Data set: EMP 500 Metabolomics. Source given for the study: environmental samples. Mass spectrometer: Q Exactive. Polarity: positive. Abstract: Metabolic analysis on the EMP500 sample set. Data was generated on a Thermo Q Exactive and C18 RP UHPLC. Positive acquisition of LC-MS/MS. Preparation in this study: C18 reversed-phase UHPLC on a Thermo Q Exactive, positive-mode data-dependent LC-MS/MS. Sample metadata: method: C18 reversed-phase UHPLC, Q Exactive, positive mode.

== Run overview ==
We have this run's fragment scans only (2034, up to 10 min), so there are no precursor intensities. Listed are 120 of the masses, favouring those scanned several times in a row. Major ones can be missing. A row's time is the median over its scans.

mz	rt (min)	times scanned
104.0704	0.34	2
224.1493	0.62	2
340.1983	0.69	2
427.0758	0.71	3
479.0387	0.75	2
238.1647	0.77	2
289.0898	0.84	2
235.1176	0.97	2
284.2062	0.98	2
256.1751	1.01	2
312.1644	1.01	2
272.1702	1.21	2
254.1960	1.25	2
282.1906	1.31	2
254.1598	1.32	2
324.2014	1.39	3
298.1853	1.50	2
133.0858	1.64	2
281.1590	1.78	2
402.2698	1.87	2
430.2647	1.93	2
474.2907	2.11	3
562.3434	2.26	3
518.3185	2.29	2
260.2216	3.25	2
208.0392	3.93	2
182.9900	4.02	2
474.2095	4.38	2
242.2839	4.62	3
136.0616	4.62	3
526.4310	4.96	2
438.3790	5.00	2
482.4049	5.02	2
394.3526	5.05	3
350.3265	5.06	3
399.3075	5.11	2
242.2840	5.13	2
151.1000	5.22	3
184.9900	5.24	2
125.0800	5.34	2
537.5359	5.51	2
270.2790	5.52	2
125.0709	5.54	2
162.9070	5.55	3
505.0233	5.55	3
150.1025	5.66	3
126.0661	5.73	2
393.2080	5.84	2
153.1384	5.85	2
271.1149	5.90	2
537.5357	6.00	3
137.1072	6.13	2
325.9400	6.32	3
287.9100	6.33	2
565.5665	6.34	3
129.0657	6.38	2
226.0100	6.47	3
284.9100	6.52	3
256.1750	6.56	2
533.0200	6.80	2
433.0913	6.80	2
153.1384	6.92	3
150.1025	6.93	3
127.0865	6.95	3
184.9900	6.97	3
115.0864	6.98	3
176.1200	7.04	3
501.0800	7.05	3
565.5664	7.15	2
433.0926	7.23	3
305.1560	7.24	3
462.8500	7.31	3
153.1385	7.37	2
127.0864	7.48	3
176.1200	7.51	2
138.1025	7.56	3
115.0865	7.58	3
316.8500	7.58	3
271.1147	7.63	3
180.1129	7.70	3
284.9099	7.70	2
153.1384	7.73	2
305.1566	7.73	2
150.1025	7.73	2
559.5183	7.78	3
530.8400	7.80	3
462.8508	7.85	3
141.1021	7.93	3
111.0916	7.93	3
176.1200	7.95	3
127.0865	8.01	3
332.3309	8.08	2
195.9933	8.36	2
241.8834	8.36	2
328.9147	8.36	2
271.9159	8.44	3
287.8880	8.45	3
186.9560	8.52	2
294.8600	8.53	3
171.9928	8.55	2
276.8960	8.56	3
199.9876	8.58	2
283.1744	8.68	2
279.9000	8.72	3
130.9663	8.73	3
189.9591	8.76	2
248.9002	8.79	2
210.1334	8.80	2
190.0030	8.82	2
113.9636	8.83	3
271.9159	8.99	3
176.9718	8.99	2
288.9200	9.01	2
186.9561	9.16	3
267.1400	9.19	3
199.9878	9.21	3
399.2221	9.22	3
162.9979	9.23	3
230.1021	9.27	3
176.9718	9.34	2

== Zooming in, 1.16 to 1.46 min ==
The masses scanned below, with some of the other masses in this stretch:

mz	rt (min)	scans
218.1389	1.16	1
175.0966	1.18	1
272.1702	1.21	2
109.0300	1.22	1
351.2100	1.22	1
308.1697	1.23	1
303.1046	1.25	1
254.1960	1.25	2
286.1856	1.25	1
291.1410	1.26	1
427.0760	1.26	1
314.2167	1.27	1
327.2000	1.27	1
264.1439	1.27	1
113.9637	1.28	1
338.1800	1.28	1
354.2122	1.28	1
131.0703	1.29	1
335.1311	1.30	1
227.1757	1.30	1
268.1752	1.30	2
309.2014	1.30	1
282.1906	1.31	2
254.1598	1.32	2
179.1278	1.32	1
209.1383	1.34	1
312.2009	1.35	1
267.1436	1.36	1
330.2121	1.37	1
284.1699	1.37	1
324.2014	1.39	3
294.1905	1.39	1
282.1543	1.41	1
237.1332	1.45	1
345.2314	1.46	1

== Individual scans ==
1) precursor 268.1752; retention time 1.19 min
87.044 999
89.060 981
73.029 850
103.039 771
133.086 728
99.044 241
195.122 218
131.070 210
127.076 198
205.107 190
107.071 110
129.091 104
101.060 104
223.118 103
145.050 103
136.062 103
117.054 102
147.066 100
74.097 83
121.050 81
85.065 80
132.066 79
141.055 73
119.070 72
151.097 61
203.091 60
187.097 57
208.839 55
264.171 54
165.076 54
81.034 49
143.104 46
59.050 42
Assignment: C11H26NO6+; most likely C11H22O6 as [M+NH4]+. No structure assigned. Estimated probability 0.93.
Annotated peaks:
59.050 C3H7O+
73.029 C3H5O2+
81.034 C5H5O+
85.065 C5H9O+
87.044 C4H7O2+
89.060 C4H9O2+
99.044 C5H7O2+
101.060 C5H9O2+
103.039 C4H7O3+
107.071 C4H11O3+
117.054 C5H9O3+
119.070 C5H11O3+
121.050 C4H9O4+
127.076 C7H11O2+
129.091 C7H13O2+
131.070 C6H11O3+
141.055 C7H9O3+
145.050 C6H9O4+
147.066 C6H11O4+
151.097 C6H15O4+
165.076 C6H13O5+
187.097 C9H15O4+
195.122 C8H19O5+ (C3H7NO lost)
205.107 C9H17O5+
223.118 C9H19O6+ (C2H7N lost)

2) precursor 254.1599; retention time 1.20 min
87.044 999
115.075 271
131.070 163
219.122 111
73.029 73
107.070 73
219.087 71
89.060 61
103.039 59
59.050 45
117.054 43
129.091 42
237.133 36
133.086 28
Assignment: C10H24NO6+; most likely C10H20O6 as [M+NH4]+. No structure assigned. Estimated probability 0.95.
Candidates for C10H20O6 [M+NH4]+, with the chance of each:
1,4,7,10,13-pentaoxacyclopentadecan-2-ol, OC1COCCOCCOCCOCCO1: 0.05
methyl 3-[2-[2-(2-hydroxyethoxy)ethoxy]ethoxy]propanoate, COC(=O)CCOCCOCCOCCO: 0.03
2-[2-[2-(2-hydroxyethoxy)ethoxy]ethoxy]ethyl acetate, CC(=O)OCCOCCOCCOCCO (in silico): 0.03
not listed: 0.89
Annotated peaks:
59.050 C3H7O+
73.029 C3H5O2+
87.044 C4H7O2+
89.060 C4H9O2+
103.039 C4H7O3+
107.070 C4H11O3+
115.075 C6H11O2+
117.054 C5H9O3+
129.091 C7H13O2+
131.070 C6H11O3+
219.122 C10H19O5+ (H2O + NH3 lost)

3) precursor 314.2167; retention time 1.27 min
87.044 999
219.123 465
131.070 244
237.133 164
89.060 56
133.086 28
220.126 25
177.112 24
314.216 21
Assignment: Tentative composition C13H32NO7+. This spectrum alone may not be enough to confirm it. Estimated probability 0.68.
Candidates for C13H28O7 [M+NH4]+, with the chance of each:
hexaethylene glycol monomethyl ether, COCCOCCOCCOCCOCCOCCO: 0.21
OCCCOCCOCCOCCOCCOCCO: 0.04
not listed: 0.75
Annotated peaks:
87.044 C4H7O2+
89.060 C4H9O2+
131.070 C6H11O3+
219.123 C10H19O5+
237.133 C10H21O6+
314.216 C13H32NO7+ (precursor)

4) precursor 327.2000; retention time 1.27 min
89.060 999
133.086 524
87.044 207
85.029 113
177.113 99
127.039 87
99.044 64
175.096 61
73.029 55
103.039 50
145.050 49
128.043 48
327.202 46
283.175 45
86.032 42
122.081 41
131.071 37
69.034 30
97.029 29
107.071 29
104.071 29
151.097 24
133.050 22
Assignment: Likely heptaethylene glycol, OCCOCCOCCOCCOCCOCCOCCO (C14H30O8, [M+H]+). Estimated probability 0.71. Class: Organooxygen compounds.
Candidates for C14H30O8 [M+H]+, with the chance of each:
heptaethylene glycol, OCCOCCOCCOCCOCCOCCOCCO: 0.71
not listed: 0.29
Annotated peaks:
73.029 C3H5O2+
85.029 C4H5O2+
87.044 C4H7O2+
89.060 C4H9O2+ from *CCOCCO
99.044 C5H7O2+
103.039 C4H7O3+
127.039 C6H7O3+
145.050 C6H9O4+
175.096 C8H15O4+
177.113 C8H17O4+ from *CCOCCOCCOCCO
283.175 C12H27O7+ (C2H4O lost)
327.202 C14H31O8+ (precursor)

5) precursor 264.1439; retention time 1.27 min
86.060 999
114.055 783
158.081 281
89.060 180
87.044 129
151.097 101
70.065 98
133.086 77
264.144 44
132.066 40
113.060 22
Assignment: Ion formula C11H22NO6+; adduct and structure open. Estimated probability 1.00. Class: Carboxylic acids and derivatives.
Annotated peaks:
70.065 C4H8N+
86.060 C4H8NO+
87.044 C4H7O2+
89.060 C4H9O2+
114.055 C5H8NO2+
151.097 C6H15O4+
158.081 C7H12NO3+
264.144 C11H22NO6+ (precursor)

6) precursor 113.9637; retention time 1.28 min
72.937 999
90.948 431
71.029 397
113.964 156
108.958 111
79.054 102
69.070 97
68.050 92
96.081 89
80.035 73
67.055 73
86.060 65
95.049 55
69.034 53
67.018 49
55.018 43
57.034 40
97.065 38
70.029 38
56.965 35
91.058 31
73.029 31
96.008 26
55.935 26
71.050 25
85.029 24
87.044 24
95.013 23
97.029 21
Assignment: Reads as iron adduct ion (FeC2H4NO+). Estimated probability 0.97.

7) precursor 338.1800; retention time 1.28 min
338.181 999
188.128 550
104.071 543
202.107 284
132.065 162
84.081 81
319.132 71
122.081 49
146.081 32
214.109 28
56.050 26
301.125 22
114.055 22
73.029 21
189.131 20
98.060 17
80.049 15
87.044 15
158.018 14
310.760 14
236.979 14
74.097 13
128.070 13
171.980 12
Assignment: Tentative composition C14H28NO8+. Another ion of the same compound would help confirm this. Estimated probability 0.51.
Annotated peaks:
56.050 C3H6N+
84.081 C5H10N+
104.071 C4H10NO2+
122.081 C4H12NO3+
132.065 C5H10NO3+
146.081 C6H12NO3+
188.128 C9H18NO3+
202.107 C9H16NO4+
338.181 C14H28NO8+ (precursor)

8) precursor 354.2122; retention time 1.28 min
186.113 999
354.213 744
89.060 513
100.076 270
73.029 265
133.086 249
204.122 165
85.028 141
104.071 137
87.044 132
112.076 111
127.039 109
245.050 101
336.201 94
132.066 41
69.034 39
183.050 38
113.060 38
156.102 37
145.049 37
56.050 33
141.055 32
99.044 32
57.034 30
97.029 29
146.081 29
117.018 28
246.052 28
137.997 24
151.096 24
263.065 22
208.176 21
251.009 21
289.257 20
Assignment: Tentative composition C15H32NO8+. Another ion of the same compound would help confirm this. Estimated probability 0.79.
Annotated peaks:
73.029 C3H5O2+
85.028 C4H5O2+
87.044 C4H7O2+
89.060 C4H9O2+
100.076 C5H10NO+
104.071 C4H10NO2+
112.076 C6H10NO+
127.039 C6H7O3+
132.066 C5H10NO3+
186.113 C9H16NO3+
204.122 C9H18NO4+
336.201 C15H30NO7+ (H2O lost)
354.213 C15H32NO8+ (precursor)

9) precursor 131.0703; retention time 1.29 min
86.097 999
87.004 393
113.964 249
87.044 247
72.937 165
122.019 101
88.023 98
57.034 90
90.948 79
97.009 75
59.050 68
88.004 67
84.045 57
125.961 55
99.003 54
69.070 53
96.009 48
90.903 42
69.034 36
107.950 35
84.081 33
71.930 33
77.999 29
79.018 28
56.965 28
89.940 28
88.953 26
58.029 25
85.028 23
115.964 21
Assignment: Small ions: 87.044 C4H7O2+, 84.045 C4H6NO+, 69.070 C5H9+, 59.050 C3H7O+, 57.034 C3H5O+. No formula scored well. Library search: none.

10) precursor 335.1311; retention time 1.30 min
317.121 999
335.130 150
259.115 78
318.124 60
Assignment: C12H24NaO9+; most likely C12H24O9 as [M+Na]+. No structure assigned. Another ion of the same compound would help confirm this. Estimated probability 0.80.
Annotated peaks:
259.115 C10H20NaO6+ (C2H4O3 lost)
317.121 C12H22NaO8+ (H2O lost)
335.130 C12H24NaO9+ (precursor)

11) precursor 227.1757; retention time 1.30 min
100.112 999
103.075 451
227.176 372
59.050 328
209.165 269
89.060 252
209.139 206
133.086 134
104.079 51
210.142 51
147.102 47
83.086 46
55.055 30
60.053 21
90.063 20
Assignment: Ion formula C12H23N2O2+; adduct and structure open. Estimated probability 0.93.
Annotated peaks:
59.050 C3H7O+
83.086 C6H11+
100.112 C6H14N+
103.075 C5H11O2+
209.165 C12H21N2O+ (H2O lost)
227.176 C12H23N2O2+ (precursor)

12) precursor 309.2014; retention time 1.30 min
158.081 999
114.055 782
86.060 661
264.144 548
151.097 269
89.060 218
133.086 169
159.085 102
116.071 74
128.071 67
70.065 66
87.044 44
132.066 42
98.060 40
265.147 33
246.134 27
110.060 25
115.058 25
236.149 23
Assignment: Tentative composition C13H29N2O6+. Estimated probability 0.68.
Annotated peaks:
70.065 C4H8N+
86.060 C4H8NO+
87.044 C4H7O2+
89.060 C4H9O2+
114.055 C5H8NO2+
116.071 C5H10NO2+
128.071 C6H10NO2+
132.066 C5H10NO3+
151.097 C6H15O4+
158.081 C7H12NO3+
264.144 C11H22NO6+ (C2H7N lost)

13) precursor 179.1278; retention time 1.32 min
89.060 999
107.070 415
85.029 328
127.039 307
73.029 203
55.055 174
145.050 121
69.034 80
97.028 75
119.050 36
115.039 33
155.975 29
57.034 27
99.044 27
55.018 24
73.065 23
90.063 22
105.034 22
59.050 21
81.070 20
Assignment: Candidate ion formulas, none certain: C8H19O4+ 0.81. Top candidate: [M+H]+ of C8H18O4. If C8H19O4+: fragments: 107.070 C4H11O3+, 89.060 C4H9O2+, 85.029 C4H5O2+, 73.029 C3H5O2+, 69.034 C4H5O+, 55.055 C4H7+. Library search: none.

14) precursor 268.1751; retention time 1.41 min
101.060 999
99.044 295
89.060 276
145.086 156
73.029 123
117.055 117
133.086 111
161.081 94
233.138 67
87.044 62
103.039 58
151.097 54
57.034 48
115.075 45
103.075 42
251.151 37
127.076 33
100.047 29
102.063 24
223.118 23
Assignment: C11H26NO6+; most likely C11H22O6 as [M+NH4]+. No structure assigned. Estimated probability 0.96.
Annotated peaks:
57.034 C3H5O+
73.029 C3H5O2+
87.044 C4H7O2+
89.060 C4H9O2+
99.044 C5H7O2+
101.060 C5H9O2+
103.039 C4H7O3+
103.075 C5H11O2+
115.075 C6H11O2+
117.055 C5H9O3+
145.086 C7H13O3+
151.097 C6H15O4+
233.138 C11H21O5+ (H2O + NH3 lost)

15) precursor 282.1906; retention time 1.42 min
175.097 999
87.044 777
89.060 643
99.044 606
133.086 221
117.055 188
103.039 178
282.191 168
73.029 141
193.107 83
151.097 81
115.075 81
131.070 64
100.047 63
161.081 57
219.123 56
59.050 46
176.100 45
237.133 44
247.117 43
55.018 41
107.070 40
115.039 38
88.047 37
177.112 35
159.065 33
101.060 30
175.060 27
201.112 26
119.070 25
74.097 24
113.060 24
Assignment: Tentative composition C12H28NO6+. Estimated probability 0.88.
Candidates, with the chance of each:
18-Crown-6, C1COCCOCCOCCOCCOCCO1 as [M+NH4]+: 0.20
NCCOCCOCCOCCOCCOCCO as [M+H]+: 0.04
not listed: 0.76
Annotated peaks:
55.018 C3H3O+
59.050 C3H7O+
73.029 C3H5O2+
87.044 C4H7O2+
89.060 C4H9O2+
99.044 C5H7O2+
103.039 C4H7O3+
107.070 C4H11O3+
115.075 C6H11O2+
117.055 C5H9O3+
131.070 C6H11O3+
151.097 C6H15O4+
193.107 C8H17O5+ (C4H11NO lost)
219.123 C10H19O5+
237.133 C10H21O6+ (C2H7N lost)
282.191 C12H28NO6+ (precursor)

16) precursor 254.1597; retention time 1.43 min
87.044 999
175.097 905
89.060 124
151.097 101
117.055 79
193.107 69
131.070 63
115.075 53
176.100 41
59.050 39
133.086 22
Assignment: Ion formula C10H24NO6+; adduct and structure open. Estimated probability 0.99.
Annotated peaks:
87.044 C4H7O2+
89.060 C4H9O2+
115.075 C6H11O2+
117.055 C5H9O3+
131.070 C6H11O3+
151.097 C6H15O4+
175.097 C8H15O4+
193.107 C8H17O5+ (C2H7NO lost)

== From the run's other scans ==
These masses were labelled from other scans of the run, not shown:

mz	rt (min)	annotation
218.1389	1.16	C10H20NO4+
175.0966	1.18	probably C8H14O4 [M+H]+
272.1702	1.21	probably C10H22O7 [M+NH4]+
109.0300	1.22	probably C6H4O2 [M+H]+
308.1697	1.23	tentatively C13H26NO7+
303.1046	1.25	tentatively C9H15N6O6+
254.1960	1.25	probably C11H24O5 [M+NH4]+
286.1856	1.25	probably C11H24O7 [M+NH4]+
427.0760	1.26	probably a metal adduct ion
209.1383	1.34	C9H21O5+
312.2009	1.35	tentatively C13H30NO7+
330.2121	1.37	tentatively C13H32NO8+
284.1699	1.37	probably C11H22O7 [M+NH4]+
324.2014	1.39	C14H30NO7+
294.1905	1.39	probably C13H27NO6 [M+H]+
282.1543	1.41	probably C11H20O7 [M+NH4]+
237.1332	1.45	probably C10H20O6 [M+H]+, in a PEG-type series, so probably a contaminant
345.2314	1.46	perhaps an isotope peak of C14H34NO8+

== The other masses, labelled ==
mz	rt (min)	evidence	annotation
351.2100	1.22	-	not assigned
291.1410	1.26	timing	probably [M+Na]+ of the molecule that gives 286.1856 (C11H24O7)
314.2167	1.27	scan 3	tentatively C13H32NO7+
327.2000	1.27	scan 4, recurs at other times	likely heptaethylene glycol, C14H30O8 [M+H]+, usually a lab contaminant (perhaps background, or a peak's tail)
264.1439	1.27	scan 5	C11H22NO6+
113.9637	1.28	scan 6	probably an iron adduct ion
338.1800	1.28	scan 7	tentatively C14H28NO8+
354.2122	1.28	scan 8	tentatively C15H32NO8+
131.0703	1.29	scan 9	not assigned
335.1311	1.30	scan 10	probably C12H24O9 [M+Na]+
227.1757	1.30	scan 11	C12H23N2O2+
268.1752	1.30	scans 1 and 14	probably C11H22O6 [M+NH4]+
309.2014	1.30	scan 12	tentatively C13H29N2O6+
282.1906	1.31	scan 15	tentatively C12H28NO6+, in a PEG-type series, so probably a contaminant
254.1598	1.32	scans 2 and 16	probably C10H20O6 [M+NH4]+, in a PEG-type series, so probably a contaminant
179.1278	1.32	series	probably a PEG-type polymer or detergent, one of a series with steps of C2H4O
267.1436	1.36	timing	probably [M+H]+ of the molecule that gives 284.1699 (C11H22O7)

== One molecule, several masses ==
- At 1.25 min, 2 masses probably come from one molecule, C11H24O7: 286.1856 [M+NH4]+ and 291.1410 [M+Na]+.
- At 1.37 min, 2 masses probably come from one molecule, C11H22O7: 284.1699 [M+NH4]+ and 267.1436 [M+H]+.